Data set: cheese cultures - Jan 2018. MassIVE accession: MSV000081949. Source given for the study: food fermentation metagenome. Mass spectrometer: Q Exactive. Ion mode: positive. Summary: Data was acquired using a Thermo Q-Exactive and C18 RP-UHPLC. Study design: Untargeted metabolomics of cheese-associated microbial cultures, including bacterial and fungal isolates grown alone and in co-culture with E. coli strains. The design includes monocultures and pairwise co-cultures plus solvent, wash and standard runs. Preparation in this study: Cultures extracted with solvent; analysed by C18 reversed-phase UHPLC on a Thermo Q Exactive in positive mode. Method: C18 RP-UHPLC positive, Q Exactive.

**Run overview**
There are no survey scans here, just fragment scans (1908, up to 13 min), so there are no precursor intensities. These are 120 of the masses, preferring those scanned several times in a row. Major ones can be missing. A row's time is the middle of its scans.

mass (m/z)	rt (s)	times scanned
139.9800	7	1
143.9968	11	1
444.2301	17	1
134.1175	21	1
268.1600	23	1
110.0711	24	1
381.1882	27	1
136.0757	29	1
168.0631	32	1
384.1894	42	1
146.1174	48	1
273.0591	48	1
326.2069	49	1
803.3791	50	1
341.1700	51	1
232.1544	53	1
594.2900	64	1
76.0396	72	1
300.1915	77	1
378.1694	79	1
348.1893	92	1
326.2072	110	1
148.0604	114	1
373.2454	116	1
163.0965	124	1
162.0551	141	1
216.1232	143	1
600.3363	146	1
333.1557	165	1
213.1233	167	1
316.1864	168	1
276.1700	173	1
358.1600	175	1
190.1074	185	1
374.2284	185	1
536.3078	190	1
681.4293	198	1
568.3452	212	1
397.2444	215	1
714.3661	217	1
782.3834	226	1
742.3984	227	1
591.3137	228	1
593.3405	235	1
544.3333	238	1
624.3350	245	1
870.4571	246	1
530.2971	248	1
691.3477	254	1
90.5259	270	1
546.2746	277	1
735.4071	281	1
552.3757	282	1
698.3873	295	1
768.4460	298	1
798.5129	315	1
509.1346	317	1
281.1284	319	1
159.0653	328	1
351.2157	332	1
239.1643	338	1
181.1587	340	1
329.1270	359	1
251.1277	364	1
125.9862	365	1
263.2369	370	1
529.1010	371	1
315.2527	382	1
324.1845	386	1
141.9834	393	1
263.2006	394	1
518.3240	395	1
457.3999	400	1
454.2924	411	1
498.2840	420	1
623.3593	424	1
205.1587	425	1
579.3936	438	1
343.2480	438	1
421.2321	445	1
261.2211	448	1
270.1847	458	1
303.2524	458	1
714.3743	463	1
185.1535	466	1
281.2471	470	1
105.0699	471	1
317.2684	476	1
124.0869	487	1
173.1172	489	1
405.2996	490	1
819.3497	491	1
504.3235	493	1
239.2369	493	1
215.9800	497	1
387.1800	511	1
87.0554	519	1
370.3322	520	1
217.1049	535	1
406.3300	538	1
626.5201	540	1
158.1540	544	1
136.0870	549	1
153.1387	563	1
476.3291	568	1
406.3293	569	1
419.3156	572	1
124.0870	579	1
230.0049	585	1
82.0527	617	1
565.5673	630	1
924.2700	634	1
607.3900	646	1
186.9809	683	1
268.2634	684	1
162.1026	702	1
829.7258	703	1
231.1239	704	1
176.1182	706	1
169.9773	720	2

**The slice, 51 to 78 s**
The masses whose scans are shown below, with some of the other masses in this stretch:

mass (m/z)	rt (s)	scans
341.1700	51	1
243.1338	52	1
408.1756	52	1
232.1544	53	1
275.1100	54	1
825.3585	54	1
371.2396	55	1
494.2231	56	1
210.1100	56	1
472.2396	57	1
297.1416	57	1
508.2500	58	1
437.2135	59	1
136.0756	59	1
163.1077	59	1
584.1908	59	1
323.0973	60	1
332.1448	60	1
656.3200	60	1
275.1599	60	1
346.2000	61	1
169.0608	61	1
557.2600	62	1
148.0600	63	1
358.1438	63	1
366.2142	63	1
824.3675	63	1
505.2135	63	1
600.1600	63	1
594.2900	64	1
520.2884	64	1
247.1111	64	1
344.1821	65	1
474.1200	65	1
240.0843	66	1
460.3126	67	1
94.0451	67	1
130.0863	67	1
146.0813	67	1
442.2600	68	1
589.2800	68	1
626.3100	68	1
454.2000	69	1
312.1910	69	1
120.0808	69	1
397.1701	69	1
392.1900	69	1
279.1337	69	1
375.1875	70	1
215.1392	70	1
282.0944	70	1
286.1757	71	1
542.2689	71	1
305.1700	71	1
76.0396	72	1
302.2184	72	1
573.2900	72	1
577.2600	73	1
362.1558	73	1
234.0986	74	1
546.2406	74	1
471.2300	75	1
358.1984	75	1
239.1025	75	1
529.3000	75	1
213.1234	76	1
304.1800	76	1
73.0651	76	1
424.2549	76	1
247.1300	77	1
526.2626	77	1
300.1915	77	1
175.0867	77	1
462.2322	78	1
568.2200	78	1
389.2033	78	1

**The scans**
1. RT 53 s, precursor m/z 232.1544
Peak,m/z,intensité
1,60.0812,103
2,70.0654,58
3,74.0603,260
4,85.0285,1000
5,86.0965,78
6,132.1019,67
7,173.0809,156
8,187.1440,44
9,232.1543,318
[M+H]+ of CAR 4:0, C11H21NO4 (rule-based lipid annotation).
Fragment ions: 60.0812: C3H10N+ loss of C8H12O4 | 70.0654: C4H8N+ loss of C7H14O4 | 74.0603: C3H8NO+ loss of C8H14O3 | 85.0285: C4H5O2+ loss of C7H17NO2 | 86.0965: C5H12N+ loss of C6H10O4 | 132.1019: C6H14NO2+ loss of C5H8O2 | 173.0809: C8H13O4+ loss of C3H9N | 232.1543: precursor

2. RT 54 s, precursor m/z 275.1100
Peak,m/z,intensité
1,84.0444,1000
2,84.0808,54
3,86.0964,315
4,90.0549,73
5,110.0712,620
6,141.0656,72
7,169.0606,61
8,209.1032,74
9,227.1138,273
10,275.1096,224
Low-mass fragments fit 169.0606 C7H9N2O3+, 141.0656 C6H9N2O2+, 110.0712 C5H8N3+, 90.0549 C3H8NO2+, 86.0964 C5H12N+, 84.0808 C5H10N+, 84.0444 C4H6NO+. Commonly read as 110.0712 (histidine immonium), 86.0964 (leucine or isoleucine immonium), 84.0444 (glutamate or glutamine fragment), though other structures fit. Tentative formulas, best first: C8H15N6O5+ 0.23. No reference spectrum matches.

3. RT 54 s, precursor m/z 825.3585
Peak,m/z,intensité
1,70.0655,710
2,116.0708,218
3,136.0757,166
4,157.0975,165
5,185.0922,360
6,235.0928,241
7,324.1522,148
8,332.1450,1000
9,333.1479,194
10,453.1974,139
Ion C33H54N8NaO15+, likely [M+Na]+ of C33H54N8O15; structure open. Another ion of the same compound would help confirm this.
Fragment ions: 70.0655: C4H8N+ | 116.0708: C5H10NO2+ | 136.0757: C8H10NO+ | 157.0975: C7H13N2O2+ | 185.0922: C8H13N2O3+

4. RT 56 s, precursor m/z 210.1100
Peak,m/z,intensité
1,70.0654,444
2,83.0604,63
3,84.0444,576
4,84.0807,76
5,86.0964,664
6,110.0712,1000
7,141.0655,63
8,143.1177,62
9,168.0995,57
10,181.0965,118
Low-mass fragments fit 143.1177 C7H15N2O+, 141.0655 C6H9N2O2+, 86.0964 C5H12N+, 84.0807 C5H10N+, 84.0444 C4H6NO+, 70.0654 C4H8N+. Commonly read as 86.0964 (leucine or isoleucine immonium), 84.0444 (glutamate or glutamine fragment), 70.0654 (proline immonium), though other structures fit. Formula: undetermined. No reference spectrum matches.

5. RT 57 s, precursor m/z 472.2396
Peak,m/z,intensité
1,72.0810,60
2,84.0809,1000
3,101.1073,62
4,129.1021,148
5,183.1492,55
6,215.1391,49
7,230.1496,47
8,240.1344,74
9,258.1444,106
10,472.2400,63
Ion C20H34N5O8+, likely [M+H]+ of C20H33N5O8; structure open. This scan alone may not settle the call.
Ranked candidates for C20H33N5O8 [M+H]+: CCC(C)C(NC(=O)C(CCC(=O)O)NC(=O)C1CCCN1)C(=O)NC(CC(N)=O)C(=O)O (in silico) (6%) | CC(C)CC(NC(=O)C(CCC(=O)O)NC(=O)C1CCCN1)C(=O)NC(CC(N)=O)C(=O)O (in silico) (5%) | something else (89%)
Fragment ions: 72.0810: C4H10N+ | 84.0809: C5H10N+ | 101.1073: C5H13N2+ | 129.1021: C6H13N2O+ | 183.1492: C10H19N2O+ | 215.1391: C10H19N2O3+ | 230.1496: C10H20N3O3+ | 240.1344: C11H18N3O3+ | 258.1444: C11H20N3O4+ | 472.2400: precursor

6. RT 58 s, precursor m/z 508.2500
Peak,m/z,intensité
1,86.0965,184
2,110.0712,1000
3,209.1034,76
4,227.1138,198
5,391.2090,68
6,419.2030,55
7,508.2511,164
Ion C22H34N7O7+, likely [M+H]+ of C22H33N7O7; structure open.
Ranked candidates for C22H33N7O7 [M+H]+: CCC(C)C(NC(=O)CNC(=O)C1CCC(=O)N1)C(=O)NC(Cc1cnc[nH]1)C(=O)NC(C)C(=O)O (in silico) (21%) | something else (79%)
Fragment ions: 86.0965: C5H12N+ | 110.0712: C5H8N3+ | 209.1034: C9H13N4O2+ | 227.1138: C9H15N4O3+ | 391.2090: C18H27N6O4+ loss of C4H7NO3 | 419.2030: C19H27N6O5+ loss of C3H7NO2 | 508.2511: precursor

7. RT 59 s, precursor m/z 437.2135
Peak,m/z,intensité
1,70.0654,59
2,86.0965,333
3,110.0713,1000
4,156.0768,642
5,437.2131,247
Composition C19H29N6O6+; not identified further.
Fragment ions: 70.0654: C4H8N+ | 86.0965: C5H12N+ | 110.0713: C5H8N3+ | 156.0768: C6H10N3O2+ | 437.2131: precursor

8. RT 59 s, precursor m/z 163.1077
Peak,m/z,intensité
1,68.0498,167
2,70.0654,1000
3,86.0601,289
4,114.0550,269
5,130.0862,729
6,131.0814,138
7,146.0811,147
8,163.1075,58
Composition C6H15N2O3+; not identified further. Class: Carboxylic acids and derivatives.
Fragment ions: 68.0498: C4H6N+ | 70.0654: C4H8N+ loss of C2H7NO3 | 86.0601: C4H8NO+ loss of C2H7NO2 | 114.0550: C5H8NO2+ | 131.0814: C5H11N2O2+ loss of CH4O | 146.0811: C6H12NO3+ loss of NH3 | 163.1075: precursor

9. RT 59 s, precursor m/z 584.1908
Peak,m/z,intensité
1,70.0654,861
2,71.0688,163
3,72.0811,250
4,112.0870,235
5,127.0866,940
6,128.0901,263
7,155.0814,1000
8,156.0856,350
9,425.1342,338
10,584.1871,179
Low-mass fragments fit 155.0814 C7H11N2O2+, 127.0866 C6H11N2O+, 112.0870 C5H10N3+, 72.0811 C4H10N+, 70.0654 C4H8N+. Commonly read as 70.0654 (proline immonium), though other structures fit. Formula: undetermined. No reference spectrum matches.

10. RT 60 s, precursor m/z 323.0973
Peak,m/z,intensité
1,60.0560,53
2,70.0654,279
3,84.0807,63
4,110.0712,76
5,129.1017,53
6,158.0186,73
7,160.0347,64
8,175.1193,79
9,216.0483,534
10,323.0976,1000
Low-mass fragments fit 110.0712 C5H8N3+, 84.0807 C5H10N+, 70.0654 C4H8N+. Commonly read as 70.0654 (proline immonium), though other structures fit. Formula: undetermined. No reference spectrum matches.

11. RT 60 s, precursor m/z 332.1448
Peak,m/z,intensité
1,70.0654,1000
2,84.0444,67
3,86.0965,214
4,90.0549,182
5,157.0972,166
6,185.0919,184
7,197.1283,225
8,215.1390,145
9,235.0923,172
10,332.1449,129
Composition C13H22N3O7+; not identified further.
Fragment ions: 70.0654: C4H8N+ | 84.0444: C4H6NO+ | 86.0965: C5H12N+ | 90.0549: C3H8NO2+ | 157.0972: C7H13N2O2+ loss of C6H9NO5 | 185.0919: C8H13N2O3+ loss of C5H9NO4 | 197.1283: C10H17N2O2+ loss of C3H5NO5 | 215.1390: C10H19N2O3+ loss of C3H3NO4 | 235.0923: C8H15N2O6+ loss of C5H7NO | 332.1449: precursor

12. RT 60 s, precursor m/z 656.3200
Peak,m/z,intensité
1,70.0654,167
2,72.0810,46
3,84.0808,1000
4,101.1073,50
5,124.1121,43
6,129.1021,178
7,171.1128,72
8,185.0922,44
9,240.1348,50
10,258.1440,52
Low-mass fragments fit 171.1128 C8H15N2O2+, 129.1021 C6H13N2O+, 101.1073 C5H13N2+, 84.0808 C5H10N+, 70.0654 C4H8N+. Commonly read as 84.0808 (lysine or pipecolate immonium), 70.0654 (proline immonium), though other structures fit. Formula: undetermined. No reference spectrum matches.

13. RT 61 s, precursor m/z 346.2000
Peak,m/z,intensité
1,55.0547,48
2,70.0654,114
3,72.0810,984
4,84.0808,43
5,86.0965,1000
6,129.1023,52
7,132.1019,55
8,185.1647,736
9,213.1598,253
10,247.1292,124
Low-mass fragments fit 132.1019 C6H14NO2+, 129.1023 C6H13N2O+, 86.0965 C5H12N+, 72.0810 C4H10N+, 70.0654 C4H8N+. Commonly read as 86.0965 (leucine or isoleucine immonium), though other structures fit. Formula: undetermined. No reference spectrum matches.

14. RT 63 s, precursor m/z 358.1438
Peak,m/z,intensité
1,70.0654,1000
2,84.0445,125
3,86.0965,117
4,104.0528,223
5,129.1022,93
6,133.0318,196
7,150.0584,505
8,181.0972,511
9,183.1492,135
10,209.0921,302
Ion C15H24N3O5S+, likely [M+H]+ of C15H23N3O5S; structure open.
Ranked candidates: Glu-Pro-Met, CSCCC(NC(=O)C1CCCN1C(=O)C(N)CCC(=O)O)C(=O)O as [M+H-H2O]+ (12%) | CSCCC(NC(=O)C1CCCN1C(=O)C1CCC(=O)N1)C(=O)O as [M+H]+ (in silico) (12%) | something else (76%)
Fragment ions: 70.0654: C4H8N+ | 84.0445: C4H6NO+ | 86.0965: C5H12N+ | 104.0528: C4H10NS+ | 129.1022: C6H13N2O+ | 133.0318: C5H9O2S+ | 150.0584: C5H12NO2S+ | 181.0972: C9H13N2O2+ loss of C6H11NO3S | 183.1492: C10H19N2O+ loss of C5H5NO4S | 209.0921: C10H13N2O3+ loss of C5H11NO2S

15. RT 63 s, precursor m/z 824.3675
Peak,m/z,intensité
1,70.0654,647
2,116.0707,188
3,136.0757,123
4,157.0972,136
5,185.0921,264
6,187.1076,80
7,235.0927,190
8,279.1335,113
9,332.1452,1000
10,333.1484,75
Low-mass fragments fit 157.0972 C7H13N2O2+, 136.0757 C8H10NO+, 116.0707 C5H10NO2+, 70.0654 C4H8N+. Commonly read as 70.0654 (proline immonium), though other structures fit. Formula: undetermined. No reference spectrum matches.

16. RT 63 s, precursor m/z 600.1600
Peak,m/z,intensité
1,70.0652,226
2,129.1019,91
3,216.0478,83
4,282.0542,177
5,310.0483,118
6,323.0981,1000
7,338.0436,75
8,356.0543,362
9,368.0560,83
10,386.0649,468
Low-mass fragments fit 70.0652 C4H8N+. Commonly read as 70.0652 (proline immonium), though other structures fit. Formula: undetermined. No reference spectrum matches.

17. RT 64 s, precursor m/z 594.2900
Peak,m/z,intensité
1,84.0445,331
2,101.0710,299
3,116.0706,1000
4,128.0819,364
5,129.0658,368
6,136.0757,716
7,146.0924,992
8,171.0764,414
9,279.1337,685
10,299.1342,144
Low-mass fragments fit 171.0764 C7H11N2O3+, 146.0924 C5H12N3O2+, 136.0757 C8H10NO+, 129.0658 C5H9N2O2+, 128.0819 C5H10N3O+, 116.0706 C5H10NO2+, 101.0710 C4H9N2O+, 84.0445 C4H6NO+. Commonly read as 136.0757 (tyrosine immonium), 84.0445 (glutamate or glutamine fragment), though other structures fit. Formula: undetermined. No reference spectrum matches.

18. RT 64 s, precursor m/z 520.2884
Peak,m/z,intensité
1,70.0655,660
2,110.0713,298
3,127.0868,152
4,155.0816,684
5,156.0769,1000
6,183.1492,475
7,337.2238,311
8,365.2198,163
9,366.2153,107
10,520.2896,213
Low-mass fragments fit 156.0769 C6H10N3O2+, 155.0816 C7H11N2O2+, 127.0868 C6H11N2O+, 110.0713 C5H8N3+, 70.0655 C4H8N+. Commonly read as 110.0713 (histidine immonium), 70.0655 (proline immonium), though other structures fit. Formula: undetermined. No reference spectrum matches.

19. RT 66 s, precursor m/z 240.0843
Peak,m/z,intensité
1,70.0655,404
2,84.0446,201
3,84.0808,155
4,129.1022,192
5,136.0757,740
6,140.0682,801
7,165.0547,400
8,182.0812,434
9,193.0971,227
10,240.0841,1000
[M+Na]+ of C9H15NO5; a weak lead is 2-(butanoylamino)pentanedioic acid, CCCC(=O)NC(CCC(=O)O)C(=O)O or something close to it. Class: Carboxylic acids and derivatives. Another ion of the same compound would help confirm this.
Fragment ions: 70.0655: C4H8N+ loss of C5H7NaO5 | 84.0446: C4H6NO+ loss of C5H9NaO4 | 84.0808: C5H10N+ loss of C4H5NaO5 | 136.0757: C8H10NO+ | 140.0682: C5H11NNaO2+ loss of C4H4O3 | 165.0547: C9H9O3+ | 182.0812: C9H12NO3+ | 240.0841: precursor

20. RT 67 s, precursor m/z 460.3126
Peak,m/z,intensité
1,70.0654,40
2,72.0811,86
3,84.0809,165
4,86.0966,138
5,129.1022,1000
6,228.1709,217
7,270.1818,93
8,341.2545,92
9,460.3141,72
Ion C21H42N5O6+, likely [M+H]+ of C21H41N5O6; structure open.
Ranked candidates for C21H41N5O6 [M+H]+: CC(C)CC(NC(=O)C(NC(=O)C(N)CCCCN)C(C)C)C(=O)NC(C(=O)O)C(C)O (in silico) (8%) | CCC(C)C(NC(=O)C(NC(=O)C(N)CCCCN)C(C)C)C(=O)NC(C(=O)O)C(C)O (in silico) (3%) | something else (89%)
Fragment ions: 70.0654: C4H8N+ | 72.0811: C4H10N+ | 84.0809: C5H10N+ | 86.0966: C5H12N+ | 129.1022: C6H13N2O+ | 228.1709: C11H22N3O2+ | 270.1818: C13H24N3O3+ loss of C8H18N2O3 | 341.2545: C17H33N4O3+ loss of C4H9NO3 | 460.3141: precursor

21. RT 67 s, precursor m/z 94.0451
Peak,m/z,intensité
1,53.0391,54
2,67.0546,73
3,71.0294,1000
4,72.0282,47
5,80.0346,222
Formula: undetermined. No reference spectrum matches.

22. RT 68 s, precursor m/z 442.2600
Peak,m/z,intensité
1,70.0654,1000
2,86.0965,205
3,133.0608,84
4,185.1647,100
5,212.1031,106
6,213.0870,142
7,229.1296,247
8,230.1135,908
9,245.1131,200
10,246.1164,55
Low-mass fragments fit 86.0965 C5H12N+, 70.0654 C4H8N+. Commonly read as 86.0965 (leucine or isoleucine immonium), 70.0654 (proline immonium), though other structures fit. Formula: undetermined. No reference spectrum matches.

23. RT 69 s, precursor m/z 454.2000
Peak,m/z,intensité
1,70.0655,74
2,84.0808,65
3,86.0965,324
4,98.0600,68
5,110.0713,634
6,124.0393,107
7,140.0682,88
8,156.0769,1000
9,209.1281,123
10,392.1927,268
Low-mass fragments fit 156.0769 C6H10N3O2+, 124.0393 C6H6NO2+, 110.0713 C5H8N3+, 98.0600 C5H8NO+, 86.0965 C5H12N+, 84.0808 C5H10N+, 70.0655 C4H8N+. Commonly read as 110.0713 (histidine immonium), 86.0965 (leucine or isoleucine immonium), though other structures fit. Tentative formulas, best first: C21H32N3O6S+ 0.45. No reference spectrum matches.

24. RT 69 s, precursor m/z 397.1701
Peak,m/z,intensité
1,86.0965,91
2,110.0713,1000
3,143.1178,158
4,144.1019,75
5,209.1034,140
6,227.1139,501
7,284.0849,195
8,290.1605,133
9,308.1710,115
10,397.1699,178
Ion C15H26N4NaO7+, likely [M+Na]+ of C15H26N4O7; structure open. Another ion of the same compound would help confirm this.
Fragment ions: 86.0965: C5H12N+ | 110.0713: C5H8N3+ | 143.1178: C7H15N2O+ | 144.1019: C7H14NO2+ | 209.1034: C9H13N4O2+ loss of C6H13NaO5 | 227.1139: C9H15N4O3+ loss of C6H11NaO4 | 284.0849: C9H15N3NaO6+ loss of C6H11NO | 290.1605: C13H24NO6+ loss of C2H2N3NaO | 308.1710: C13H26NO7+ loss of C2N3Na | 397.1699: precursor

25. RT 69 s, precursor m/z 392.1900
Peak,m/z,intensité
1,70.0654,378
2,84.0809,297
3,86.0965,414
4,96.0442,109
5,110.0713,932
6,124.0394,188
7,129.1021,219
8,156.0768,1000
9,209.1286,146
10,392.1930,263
Low-mass fragments fit 156.0768 C6H10N3O2+, 129.1021 C6H13N2O+, 124.0394 C6H6NO2+, 110.0713 C5H8N3+, 96.0442 C5H6NO+, 86.0965 C5H12N+, 84.0809 C5H10N+, 70.0654 C4H8N+. Commonly read as 110.0713 (histidine immonium), 86.0965 (leucine or isoleucine immonium), 84.0809 (lysine or pipecolate immonium), though other structures fit. Formula: undetermined. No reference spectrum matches.

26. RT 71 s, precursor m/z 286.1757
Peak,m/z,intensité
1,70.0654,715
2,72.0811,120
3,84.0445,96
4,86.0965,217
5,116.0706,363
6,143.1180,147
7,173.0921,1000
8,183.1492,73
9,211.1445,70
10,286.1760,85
[M+H]+ of C13H23N3O4; a weak lead is Ile-Pro-Gly, CCC(C)C(N)C(=O)N1CCCC1C(=O)NCC(=O)O or something close to it. Class: Carboxylic acids and derivatives.
Fragment ions: 70.0654: C4H8N+ | 72.0811: C4H10N+ | 84.0445: C4H6NO+ | 86.0965: C5H12N+ | 116.0706: C5H10NO2+ loss of C8H14N2O2 | 143.1180: C7H15N2O+ loss of C6H9NO3 | 173.0921: C7H13N2O3+ loss of C6H11NO | 183.1492: C10H19N2O+ loss of C3H5NO3 | 211.1445: C11H19N2O2+ loss of C2H5NO2 | 286.1760: precursor

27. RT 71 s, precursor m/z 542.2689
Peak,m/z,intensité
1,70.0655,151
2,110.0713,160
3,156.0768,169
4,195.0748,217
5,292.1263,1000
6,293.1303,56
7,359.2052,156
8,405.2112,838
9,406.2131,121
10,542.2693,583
Low-mass fragments fit 156.0768 C6H10N3O2+, 110.0713 C5H8N3+, 70.0655 C4H8N+. Commonly read as 110.0713 (histidine immonium), 70.0655 (proline immonium), though other structures fit. Formula: undetermined. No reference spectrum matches.

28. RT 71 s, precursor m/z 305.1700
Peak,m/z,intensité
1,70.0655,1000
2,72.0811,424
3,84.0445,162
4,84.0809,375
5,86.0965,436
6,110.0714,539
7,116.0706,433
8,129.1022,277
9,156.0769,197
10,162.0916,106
Low-mass fragments fit 156.0769 C6H10N3O2+, 129.1022 C6H13N2O+, 116.0706 C5H10NO2+, 110.0714 C5H8N3+, 86.0965 C5H12N+, 84.0809 C5H10N+, 84.0445 C4H6NO+, 72.0811 C4H10N+, 70.0655 C4H8N+. Commonly read as 110.0714 (histidine immonium), 86.0965 (leucine or isoleucine immonium), 84.0809 (lysine or pipecolate immonium), though other structures fit. Formula: undetermined. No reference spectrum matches.

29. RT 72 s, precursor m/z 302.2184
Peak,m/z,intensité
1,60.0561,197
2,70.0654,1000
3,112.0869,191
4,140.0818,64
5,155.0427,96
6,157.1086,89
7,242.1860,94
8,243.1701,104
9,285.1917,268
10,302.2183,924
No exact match. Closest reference: 2-(2-amino-5-carbamimidamidopentanamido)-3-methylpentanoic acid, CCC(C)C(NC(=O)C(N)CCCN=C(N)N)C(=O)O ([M+H]+ 288.2030), shifted by +14.0157 (+CH2). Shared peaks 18, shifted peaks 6. That gives C13H27N5O3 ([M+H]+). The scaffold is a hypothesis.
Fragment ions: 70.0654: C4H8N+ | 112.0869: C5H10N3+ loss of C8H18N2O3 | 140.0818: C6H10N3O+ loss of C7H18N2O2 | 157.1086: C6H13N4O+ loss of C7H15NO2 | 242.1860: C12H24N3O2+ loss of CH4N2O | 243.1701: C12H23N2O3+ loss of CH5N3 | 285.1917: C13H25N4O3+ loss of NH3 | 302.2183: precursor

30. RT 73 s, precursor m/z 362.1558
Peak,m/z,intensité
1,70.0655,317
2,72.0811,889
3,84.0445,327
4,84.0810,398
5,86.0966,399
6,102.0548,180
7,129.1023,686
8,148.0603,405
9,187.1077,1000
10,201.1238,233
Ion C14H24N3O8+, likely [M+H]+ of C14H23N3O8; structure open.
Fragment ions: 70.0655: C4H8N+ | 72.0811: C4H10N+ | 84.0445: C4H6NO+ | 84.0810: C5H10N+ | 86.0966: C5H12N+ | 102.0548: C4H8NO2+ | 129.1023: C6H13N2O+ | 148.0603: C5H10NO4+ | 187.1077: C8H15N2O3+ loss of C6H9NO5 | 201.1238: C9H17N2O3+ loss of C5H7NO5

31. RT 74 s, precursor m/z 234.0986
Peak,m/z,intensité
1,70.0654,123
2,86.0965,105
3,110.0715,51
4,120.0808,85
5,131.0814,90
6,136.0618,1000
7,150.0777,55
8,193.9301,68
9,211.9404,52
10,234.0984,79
Ion formula probably C10H12N5O2+.
Ranked candidates: Deoxyadenosine, Nc1ncnc2c1ncn2C1CC(O)C(CO)O1 as [M+H-H2O]+ (7%) | 9-(2-hydroxy-3'-keto-cyclopenten-1-yl)adenine, Nc1ncnc2c1ncn2C1C=CC(O)C1O as [M+H]+ (3%) | something else (90%)
Fragment ions: 70.0654: C4H8N+ loss of C6H4N4O2 | 110.0715: C5H8N3+ loss of C5H4N2O2 | 120.0808: C8H10N+ loss of C2H2N4O2 | 136.0618: C5H6N5+ loss of C5H6O2 | 150.0777: C6H8N5+ loss of C4H4O2 | 234.0984: precursor

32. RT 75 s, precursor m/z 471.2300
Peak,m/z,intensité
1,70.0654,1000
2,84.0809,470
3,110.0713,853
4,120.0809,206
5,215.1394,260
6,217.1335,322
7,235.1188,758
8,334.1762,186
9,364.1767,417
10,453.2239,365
Low-mass fragments fit 120.0809 C8H10N+, 110.0713 C5H8N3+, 84.0809 C5H10N+, 70.0654 C4H8N+. Commonly read as 120.0809 (phenylalanine immonium), 110.0713 (histidine immonium), 84.0809 (lysine or pipecolate immonium), though other structures fit. Formula: undetermined. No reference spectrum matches.

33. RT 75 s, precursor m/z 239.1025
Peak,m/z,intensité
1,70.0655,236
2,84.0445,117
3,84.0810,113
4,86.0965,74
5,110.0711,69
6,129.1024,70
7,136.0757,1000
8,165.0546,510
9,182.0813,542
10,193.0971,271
C11H14N2O4, [M+H]+: Gly-Tyr or an isomer (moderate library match). NCC(=O)NC(Cc1ccc(O)cc1)C(=O)O.
Fragment ions: 136.0757: C8H10NO+ loss of C3H5NO3 | 165.0546: C9H9O3+ loss of C2H6N2O | 182.0813: C9H12NO3+ loss of C2H3NO | 193.0971: C10H13N2O2+ loss of CH2O2

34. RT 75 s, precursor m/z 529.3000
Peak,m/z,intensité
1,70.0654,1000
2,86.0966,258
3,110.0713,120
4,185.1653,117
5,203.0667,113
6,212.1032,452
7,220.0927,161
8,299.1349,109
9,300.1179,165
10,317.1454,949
[M+H]+ of C23H40N6O8; a weak lead is CCC(C)C(N)C(=O)NC(C(=O)N1CCCC1C(=O)NC(CC(N)=O)C(=O)NC(CO)C(=O)O)C(C)C or something close to it.
Fragment ions: 70.0654: C4H8N+ | 86.0966: C5H12N+ | 110.0713: C5H8N3+ | 185.1653: C10H21N2O+ | 212.1032: C9H14N3O3+ | 220.0927: C7H14N3O5+ | 299.1349: C12H19N4O5+ | 317.1454: C12H21N4O6+

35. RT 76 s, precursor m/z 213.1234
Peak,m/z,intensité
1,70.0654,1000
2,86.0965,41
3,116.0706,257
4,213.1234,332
Ion C10H17N2O3+, likely [M+H]+ of C10H16N2O3; structure open. Class: Carboxylic acids and derivatives.
Ranked candidates for C10H16N2O3 [M+H]+: Pro-Pro, O=C(O)C1CCCN1C(=O)C1CCCN1 (36%) | something else (64%)
Fragment ions: 70.0654: C4H8N+ loss of C6H9NO3 | 86.0965: C5H12N+ loss of C5H5NO3 | 116.0706: C5H10NO2+ loss of C5H7NO | 213.1234: precursor

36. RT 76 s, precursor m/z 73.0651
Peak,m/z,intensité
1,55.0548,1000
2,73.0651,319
Ion formula probably C4H9O+.
Ranked candidates for C4H8O [M+H]+: 2-methylpropanal, CC(C)C=O (18%) | Butanone, CCC(C)=O (14%) | Butanal, CCCC=O (6%) | something else (62%)
Fragment ions: 55.0548: C4H7+ loss of H2O | 73.0651: precursor

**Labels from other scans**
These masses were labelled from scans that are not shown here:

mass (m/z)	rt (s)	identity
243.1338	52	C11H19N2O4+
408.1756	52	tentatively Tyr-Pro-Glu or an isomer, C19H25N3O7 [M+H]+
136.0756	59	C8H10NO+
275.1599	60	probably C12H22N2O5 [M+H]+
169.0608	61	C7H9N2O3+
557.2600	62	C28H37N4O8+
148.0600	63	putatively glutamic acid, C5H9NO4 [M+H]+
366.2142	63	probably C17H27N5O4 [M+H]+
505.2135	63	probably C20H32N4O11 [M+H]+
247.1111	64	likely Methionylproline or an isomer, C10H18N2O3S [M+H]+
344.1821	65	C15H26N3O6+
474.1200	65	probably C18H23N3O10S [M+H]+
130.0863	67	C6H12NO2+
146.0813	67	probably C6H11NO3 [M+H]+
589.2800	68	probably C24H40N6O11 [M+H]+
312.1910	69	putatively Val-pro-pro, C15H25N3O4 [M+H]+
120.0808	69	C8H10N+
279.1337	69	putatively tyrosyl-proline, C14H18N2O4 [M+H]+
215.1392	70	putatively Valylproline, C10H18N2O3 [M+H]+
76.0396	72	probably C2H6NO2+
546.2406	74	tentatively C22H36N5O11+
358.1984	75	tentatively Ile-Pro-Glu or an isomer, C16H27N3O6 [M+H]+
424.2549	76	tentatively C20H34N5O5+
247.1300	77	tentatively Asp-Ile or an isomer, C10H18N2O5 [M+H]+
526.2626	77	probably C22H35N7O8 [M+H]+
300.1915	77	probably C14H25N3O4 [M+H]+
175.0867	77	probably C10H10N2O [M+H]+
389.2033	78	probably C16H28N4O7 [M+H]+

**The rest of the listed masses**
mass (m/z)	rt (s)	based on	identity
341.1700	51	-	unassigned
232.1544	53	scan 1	CAR 4:0, C11H21NO4 [M+H]+
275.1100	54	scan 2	unassigned
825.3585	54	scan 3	probably C33H54N8O15 [M+Na]+
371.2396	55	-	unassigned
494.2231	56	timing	probably [M+Na]+ of the molecule that gives 472.2396 (C20H33N5O8)
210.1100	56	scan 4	unassigned
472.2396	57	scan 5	probably C20H33N5O8 [M+H]+
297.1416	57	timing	probably [M+Na]+ of the molecule that gives 275.1599 (C12H22N2O5)
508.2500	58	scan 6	probably C22H33N7O7 [M+H]+
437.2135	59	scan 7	C19H29N6O6+
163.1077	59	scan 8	C6H15N2O3+
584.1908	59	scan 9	unassigned
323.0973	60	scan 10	unassigned
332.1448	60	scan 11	C13H22N3O7+
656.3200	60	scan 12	unassigned
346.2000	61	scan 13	unassigned
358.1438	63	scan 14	probably C15H23N3O5S [M+H]+
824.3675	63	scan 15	unassigned
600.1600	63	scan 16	unassigned
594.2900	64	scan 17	unassigned
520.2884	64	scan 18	unassigned
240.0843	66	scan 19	tentatively 2-(butanoylamino)pentanedioic acid or an isomer, C9H15NO5 [M+Na]+
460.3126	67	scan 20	probably C21H41N5O6 [M+H]+
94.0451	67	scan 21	unassigned
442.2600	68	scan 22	unassigned
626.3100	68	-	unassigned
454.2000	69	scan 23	unassigned
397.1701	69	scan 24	probably C15H26N4O7 [M+Na]+
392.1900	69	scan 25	unassigned
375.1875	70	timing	probably [M+H]+ of the molecule that gives 397.1701 (C15H26N4O7)
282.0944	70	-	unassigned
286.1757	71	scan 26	tentatively Ile-Pro-Gly or an isomer, C13H23N3O4 [M+H]+
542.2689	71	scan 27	unassigned
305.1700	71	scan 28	unassigned
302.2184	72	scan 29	probably C13H27N5O3 [M+H]+
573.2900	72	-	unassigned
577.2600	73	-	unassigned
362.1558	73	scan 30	probably C14H23N3O8 [M+H]+
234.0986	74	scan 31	tentatively C10H12N5O2+
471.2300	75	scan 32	unassigned
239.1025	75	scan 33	tentatively Gly-Tyr or an isomer, C11H14N2O4 [M+H]+
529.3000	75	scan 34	tentatively CCC(C)C(N)C(=O)NC(C(=O)N1CCCC1C(=O)NC(CC(N)=O)C(=O)NC(CO)C(=O)O)C(C)C or an isomer, C23H40N6O8 [M+H]+
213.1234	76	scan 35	probably C10H16N2O3 [M+H]+
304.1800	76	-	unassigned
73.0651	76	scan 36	tentatively C4H9O+
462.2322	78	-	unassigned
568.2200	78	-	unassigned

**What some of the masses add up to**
- At 57 s, 2 masses probably come from one molecule, C20H33N5O8: 472.2396 [M+H]+ and 494.2231 [M+Na]+.
- At 60 s, 2 masses probably come from one molecule, C12H22N2O5: 275.1599 [M+H]+ and 297.1416 [M+Na]+.
- At 69 s, 2 masses probably come from one molecule, C15H26N4O7: 397.1701 [M+Na]+ and 375.1875 [M+H]+.